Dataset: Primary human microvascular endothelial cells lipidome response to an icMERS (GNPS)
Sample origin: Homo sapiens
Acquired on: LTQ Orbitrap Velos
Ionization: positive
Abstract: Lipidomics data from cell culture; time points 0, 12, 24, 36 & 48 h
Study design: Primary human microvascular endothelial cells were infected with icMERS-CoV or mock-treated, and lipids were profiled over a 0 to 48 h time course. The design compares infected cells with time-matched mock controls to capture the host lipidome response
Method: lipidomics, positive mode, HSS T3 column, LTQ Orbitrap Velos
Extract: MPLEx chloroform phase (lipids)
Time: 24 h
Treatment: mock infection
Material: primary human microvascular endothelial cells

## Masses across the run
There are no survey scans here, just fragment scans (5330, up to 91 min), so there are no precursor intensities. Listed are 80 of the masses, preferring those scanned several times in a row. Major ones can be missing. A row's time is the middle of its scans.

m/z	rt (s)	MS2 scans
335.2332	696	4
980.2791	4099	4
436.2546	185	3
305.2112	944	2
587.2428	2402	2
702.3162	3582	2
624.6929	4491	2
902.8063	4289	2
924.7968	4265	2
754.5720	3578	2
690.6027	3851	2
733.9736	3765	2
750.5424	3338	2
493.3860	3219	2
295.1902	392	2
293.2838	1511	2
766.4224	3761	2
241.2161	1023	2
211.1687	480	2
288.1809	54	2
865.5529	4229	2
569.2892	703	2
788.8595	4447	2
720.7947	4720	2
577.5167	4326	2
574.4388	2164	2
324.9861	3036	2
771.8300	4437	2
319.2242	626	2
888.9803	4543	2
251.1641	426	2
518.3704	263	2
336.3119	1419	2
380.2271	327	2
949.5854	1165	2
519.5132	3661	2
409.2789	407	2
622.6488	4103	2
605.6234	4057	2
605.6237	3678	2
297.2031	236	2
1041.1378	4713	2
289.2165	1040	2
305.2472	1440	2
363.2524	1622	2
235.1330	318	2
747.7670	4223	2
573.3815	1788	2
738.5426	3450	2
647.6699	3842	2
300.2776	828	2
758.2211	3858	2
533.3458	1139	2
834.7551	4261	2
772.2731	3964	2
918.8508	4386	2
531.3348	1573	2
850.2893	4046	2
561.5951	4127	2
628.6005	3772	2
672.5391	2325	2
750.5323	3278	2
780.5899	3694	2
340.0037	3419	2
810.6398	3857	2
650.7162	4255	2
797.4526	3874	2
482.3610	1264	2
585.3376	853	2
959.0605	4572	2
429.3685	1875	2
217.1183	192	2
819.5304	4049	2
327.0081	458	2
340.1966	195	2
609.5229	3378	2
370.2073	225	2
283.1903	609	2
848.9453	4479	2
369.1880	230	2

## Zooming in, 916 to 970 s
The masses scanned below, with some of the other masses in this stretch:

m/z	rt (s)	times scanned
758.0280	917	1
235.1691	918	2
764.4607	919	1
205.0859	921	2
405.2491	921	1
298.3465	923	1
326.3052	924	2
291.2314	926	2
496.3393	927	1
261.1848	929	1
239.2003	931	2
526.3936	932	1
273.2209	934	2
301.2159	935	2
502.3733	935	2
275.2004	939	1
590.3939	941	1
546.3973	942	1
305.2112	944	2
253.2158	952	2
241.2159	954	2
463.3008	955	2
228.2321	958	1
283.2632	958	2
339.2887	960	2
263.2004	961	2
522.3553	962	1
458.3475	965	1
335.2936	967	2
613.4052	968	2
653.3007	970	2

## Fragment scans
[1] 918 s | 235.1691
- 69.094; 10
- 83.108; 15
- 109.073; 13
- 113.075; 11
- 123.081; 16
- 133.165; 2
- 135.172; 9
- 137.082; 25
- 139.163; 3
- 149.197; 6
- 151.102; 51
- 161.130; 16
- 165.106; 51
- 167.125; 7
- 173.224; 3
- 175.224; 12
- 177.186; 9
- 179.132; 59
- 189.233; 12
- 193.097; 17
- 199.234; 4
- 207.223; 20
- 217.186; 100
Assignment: Ion formula C15H23O2+; adduct and structure open. This scan alone may not settle the call. Some main peaks are unassigned, so the spectrum may be mixed.

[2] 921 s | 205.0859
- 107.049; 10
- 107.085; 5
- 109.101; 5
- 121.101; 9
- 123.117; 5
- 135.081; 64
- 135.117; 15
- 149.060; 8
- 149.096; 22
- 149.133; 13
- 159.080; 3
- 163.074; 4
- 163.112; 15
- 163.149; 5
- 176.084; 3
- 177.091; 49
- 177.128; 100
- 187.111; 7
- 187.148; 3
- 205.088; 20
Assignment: Ion formula probably C12H13O3+.

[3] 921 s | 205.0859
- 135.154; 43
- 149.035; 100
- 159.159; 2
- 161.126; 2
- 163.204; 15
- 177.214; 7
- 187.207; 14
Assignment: Ion formula probably C12H13O3+. Some main peaks are unassigned, so the spectrum may be mixed.

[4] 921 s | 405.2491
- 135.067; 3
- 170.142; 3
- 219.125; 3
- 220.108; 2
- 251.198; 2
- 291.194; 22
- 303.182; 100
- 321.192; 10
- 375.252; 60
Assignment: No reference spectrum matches. Candidate ion formulas, none certain: C21H33N4O4+, score 0.61. The first would be C21H32N4O4 as [M+H]+. Assuming C21H33N4O4+: peaks explained: 321.192 C16H25N4O3+, 303.182 C16H23N4O2+.

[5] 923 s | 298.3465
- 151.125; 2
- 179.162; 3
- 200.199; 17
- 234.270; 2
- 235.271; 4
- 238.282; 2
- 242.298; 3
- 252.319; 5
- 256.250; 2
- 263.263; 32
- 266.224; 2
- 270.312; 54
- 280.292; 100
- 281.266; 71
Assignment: Ion formula probably C20H44N+. Some main peaks are unassigned, so the spectrum may be mixed.

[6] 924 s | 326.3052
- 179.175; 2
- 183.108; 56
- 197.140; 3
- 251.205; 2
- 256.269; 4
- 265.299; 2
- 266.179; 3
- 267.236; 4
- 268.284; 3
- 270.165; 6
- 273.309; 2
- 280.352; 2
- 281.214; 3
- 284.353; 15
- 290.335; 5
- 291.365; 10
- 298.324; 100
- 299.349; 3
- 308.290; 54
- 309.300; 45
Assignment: Ion formula C20H40NO2+; adduct and structure open. Some main peaks are unassigned, so the spectrum may be mixed.

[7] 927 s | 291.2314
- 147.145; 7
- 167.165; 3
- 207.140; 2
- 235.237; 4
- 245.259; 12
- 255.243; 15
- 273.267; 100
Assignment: Ion formula C19H31O2+; adduct and structure open. This scan alone may not settle the call. Some main peaks are unassigned, so the spectrum may be mixed.

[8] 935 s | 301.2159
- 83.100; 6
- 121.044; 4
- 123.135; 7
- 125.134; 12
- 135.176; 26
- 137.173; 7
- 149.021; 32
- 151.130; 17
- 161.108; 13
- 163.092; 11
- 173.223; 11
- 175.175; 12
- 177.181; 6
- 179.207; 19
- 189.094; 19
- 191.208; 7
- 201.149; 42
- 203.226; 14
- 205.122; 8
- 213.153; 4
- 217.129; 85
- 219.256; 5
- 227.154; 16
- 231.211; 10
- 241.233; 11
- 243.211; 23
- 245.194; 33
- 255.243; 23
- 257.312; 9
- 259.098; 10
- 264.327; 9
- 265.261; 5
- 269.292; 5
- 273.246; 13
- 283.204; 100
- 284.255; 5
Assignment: Ion formula C20H29O2+; adduct and structure open. Some main peaks are unassigned, so the spectrum may be mixed.

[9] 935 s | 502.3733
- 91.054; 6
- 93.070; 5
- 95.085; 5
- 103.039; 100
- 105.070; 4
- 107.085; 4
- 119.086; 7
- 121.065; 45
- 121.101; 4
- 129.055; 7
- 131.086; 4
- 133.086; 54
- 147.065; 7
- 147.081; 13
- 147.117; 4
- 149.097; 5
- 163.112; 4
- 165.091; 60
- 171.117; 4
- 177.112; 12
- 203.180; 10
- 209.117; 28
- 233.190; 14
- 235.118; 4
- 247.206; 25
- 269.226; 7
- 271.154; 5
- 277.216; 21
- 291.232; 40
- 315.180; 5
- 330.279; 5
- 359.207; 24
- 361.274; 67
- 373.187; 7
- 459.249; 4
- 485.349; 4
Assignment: Tentatively CCCCCCCCCc1ccc(OCCOCCOCCOCCOCCOCCO)cc1 or a related isomer (C27H48O7, [M+NH4]+). Confidence 0.51.
Peak formulas, by exact mass: 91.054 C7H7+; 93.070 C7H9+; 95.085 C7H11+; 103.039 C4H7O3+; 105.070 C8H9+; 119.086 C9H11+; 121.065 C8H9O+; 121.101 C9H13+; 129.055 C6H9O3+; 147.065 C6H11O4+; 147.081 C10H11O+; 149.097 C10H13O+; 165.091 C10H13O2+; 203.180 C15H23+; 209.117 C12H17O3+; 233.190 C16H25O+; 235.118 C10H19O6+; 247.206 C17H27O+; 269.226 C20H29+; 271.154 C14H23O5+; 315.180 C16H27O6+; 359.207 C18H31O7+
Chance of each structure for C27H48O7 [M+NH4]+: CCCCCCCCCc1ccc(OCCOCCOCCOCCOCCOCCO)cc1, p=0.21; CCCCCCC(C)(C)c1ccc(OCCOCCOCCOCCOCCOCCO)cc1, p=0.09; not listed, p=0.70

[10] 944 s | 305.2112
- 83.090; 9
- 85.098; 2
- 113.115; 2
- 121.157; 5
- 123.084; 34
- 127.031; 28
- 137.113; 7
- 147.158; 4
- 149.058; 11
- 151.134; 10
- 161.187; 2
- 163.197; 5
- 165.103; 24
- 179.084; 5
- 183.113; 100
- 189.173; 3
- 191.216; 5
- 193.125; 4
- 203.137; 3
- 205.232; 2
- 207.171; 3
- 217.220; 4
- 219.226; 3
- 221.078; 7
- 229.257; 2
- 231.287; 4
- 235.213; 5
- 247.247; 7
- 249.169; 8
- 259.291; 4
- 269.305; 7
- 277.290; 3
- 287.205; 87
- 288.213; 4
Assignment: Ion formula C19H29O3+; adduct and structure open. This scan alone may not settle the call. Some main peaks are unassigned, so the spectrum may be mixed.

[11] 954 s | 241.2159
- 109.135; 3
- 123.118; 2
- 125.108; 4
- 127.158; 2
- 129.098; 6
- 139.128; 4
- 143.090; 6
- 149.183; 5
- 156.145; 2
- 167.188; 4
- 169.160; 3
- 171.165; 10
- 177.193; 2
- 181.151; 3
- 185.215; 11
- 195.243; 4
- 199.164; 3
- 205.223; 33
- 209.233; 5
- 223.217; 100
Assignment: Ion formula probably C15H29O2+. Some main peaks are unassigned, so the spectrum may be mixed.

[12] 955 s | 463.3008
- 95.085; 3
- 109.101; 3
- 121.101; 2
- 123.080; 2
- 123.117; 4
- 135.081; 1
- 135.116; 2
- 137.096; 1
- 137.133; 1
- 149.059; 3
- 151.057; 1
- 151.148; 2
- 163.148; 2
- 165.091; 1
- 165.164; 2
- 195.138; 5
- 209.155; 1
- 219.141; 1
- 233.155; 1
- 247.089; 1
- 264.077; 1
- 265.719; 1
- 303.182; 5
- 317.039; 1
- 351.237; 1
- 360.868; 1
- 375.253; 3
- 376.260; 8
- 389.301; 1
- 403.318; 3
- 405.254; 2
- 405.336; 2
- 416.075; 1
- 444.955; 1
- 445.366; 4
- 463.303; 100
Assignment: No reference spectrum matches. No formula scored well. Mass differences fit C2H2O3 to 389.301. Fragments with one fitting formula: 165.164 C12H21+, 163.148 C12H19+, 151.148 C11H19+, 137.096 C9H13O+, 123.117 C9H15+, 123.080 C8H11O+, 121.101 C9H13+, 109.101 C8H13+, 95.085 C7H11+.

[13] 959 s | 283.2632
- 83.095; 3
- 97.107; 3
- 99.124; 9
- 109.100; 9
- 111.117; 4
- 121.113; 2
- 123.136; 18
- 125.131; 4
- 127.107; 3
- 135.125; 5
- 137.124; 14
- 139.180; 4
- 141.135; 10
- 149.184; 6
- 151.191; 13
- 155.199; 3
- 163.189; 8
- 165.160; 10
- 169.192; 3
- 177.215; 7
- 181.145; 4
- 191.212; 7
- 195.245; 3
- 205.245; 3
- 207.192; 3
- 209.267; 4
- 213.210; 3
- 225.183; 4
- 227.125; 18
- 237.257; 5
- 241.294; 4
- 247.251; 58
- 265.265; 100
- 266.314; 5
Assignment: Ion formula probably C18H35O2+. Some main peaks are unassigned, so the spectrum may be mixed.

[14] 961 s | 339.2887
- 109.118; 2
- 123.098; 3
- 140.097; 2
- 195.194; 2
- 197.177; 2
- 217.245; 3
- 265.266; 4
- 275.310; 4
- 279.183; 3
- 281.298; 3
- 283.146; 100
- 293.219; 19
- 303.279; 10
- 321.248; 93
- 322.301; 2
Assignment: Ion formula C21H39O3+; adduct and structure open. This scan alone may not settle the call. Some main peaks are unassigned, so the spectrum may be mixed.

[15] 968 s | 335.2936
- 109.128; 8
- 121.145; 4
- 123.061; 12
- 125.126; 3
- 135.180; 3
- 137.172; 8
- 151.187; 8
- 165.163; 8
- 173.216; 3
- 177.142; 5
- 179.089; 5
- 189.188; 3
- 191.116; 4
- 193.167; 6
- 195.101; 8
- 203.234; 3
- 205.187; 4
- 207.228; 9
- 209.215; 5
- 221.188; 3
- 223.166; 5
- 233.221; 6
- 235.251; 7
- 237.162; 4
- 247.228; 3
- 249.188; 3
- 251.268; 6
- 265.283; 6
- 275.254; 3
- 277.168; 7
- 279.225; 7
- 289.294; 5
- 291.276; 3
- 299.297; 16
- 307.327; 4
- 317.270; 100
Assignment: Ion formula C22H39O2+; adduct and structure open. This scan alone may not settle the call. Some main peaks are unassigned, so the spectrum may be mixed.

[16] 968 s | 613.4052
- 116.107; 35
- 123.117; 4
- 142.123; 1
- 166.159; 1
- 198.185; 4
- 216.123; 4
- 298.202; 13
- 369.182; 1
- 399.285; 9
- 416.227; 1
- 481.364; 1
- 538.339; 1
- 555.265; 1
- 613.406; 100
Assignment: C32H57N2O9+; most likely C32H56N2O9 as [M+H]+. No structure assigned. Confidence 0.75.
Peak formulas, by exact mass: 116.107 C6H14NO+; 123.117 C9H15+; 142.123 C8H16NO+; 198.185 C12H24NO+; 216.123 C10H18NO4+; 298.202 C16H28NO4+; 399.285 C21H39N2O5+; 613.406 precursor

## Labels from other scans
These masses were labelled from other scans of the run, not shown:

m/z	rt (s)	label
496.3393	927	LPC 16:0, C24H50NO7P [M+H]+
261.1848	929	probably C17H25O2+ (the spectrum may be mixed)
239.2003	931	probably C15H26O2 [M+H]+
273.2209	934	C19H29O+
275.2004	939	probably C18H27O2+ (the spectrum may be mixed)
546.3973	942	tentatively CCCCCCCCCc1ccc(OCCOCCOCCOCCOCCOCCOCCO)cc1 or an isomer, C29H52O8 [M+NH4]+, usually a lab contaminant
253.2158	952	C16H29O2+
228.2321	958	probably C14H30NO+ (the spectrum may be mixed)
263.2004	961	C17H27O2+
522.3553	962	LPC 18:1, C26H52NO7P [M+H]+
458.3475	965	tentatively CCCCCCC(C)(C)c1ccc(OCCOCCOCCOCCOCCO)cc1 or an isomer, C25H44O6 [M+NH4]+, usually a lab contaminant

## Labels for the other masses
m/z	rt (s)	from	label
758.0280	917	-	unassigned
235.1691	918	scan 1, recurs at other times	probably C15H23O2+ (the spectrum may be mixed) (perhaps background, or a peak's tail)
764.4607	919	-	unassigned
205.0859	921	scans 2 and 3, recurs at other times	tentatively C12H13O3+ (perhaps background, or a peak's tail)
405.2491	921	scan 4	unassigned
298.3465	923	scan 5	tentatively C20H44N+ (the spectrum may be mixed)
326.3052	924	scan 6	probably C20H40NO2+ (the spectrum may be mixed)
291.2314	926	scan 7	probably C19H31O2+ (the spectrum may be mixed)
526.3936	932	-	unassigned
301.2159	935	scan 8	probably C20H29O2+ (the spectrum may be mixed)
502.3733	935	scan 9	tentatively CCCCCCCCCc1ccc(OCCOCCOCCOCCOCCOCCO)cc1 or an isomer, C27H48O7 [M+NH4]+, usually a lab contaminant
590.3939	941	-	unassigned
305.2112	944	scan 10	probably C19H29O3+ (the spectrum may be mixed)
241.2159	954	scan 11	tentatively C15H29O2+ (the spectrum may be mixed)
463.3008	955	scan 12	unassigned
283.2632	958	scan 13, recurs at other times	tentatively C18H35O2+ (the spectrum may be mixed) (perhaps background, or a peak's tail)
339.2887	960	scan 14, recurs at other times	probably C21H39O3+ (the spectrum may be mixed) (perhaps background, or a peak's tail)
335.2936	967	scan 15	probably C22H39O2+ (the spectrum may be mixed)
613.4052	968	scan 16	probably C32H56N2O9 [M+H]+
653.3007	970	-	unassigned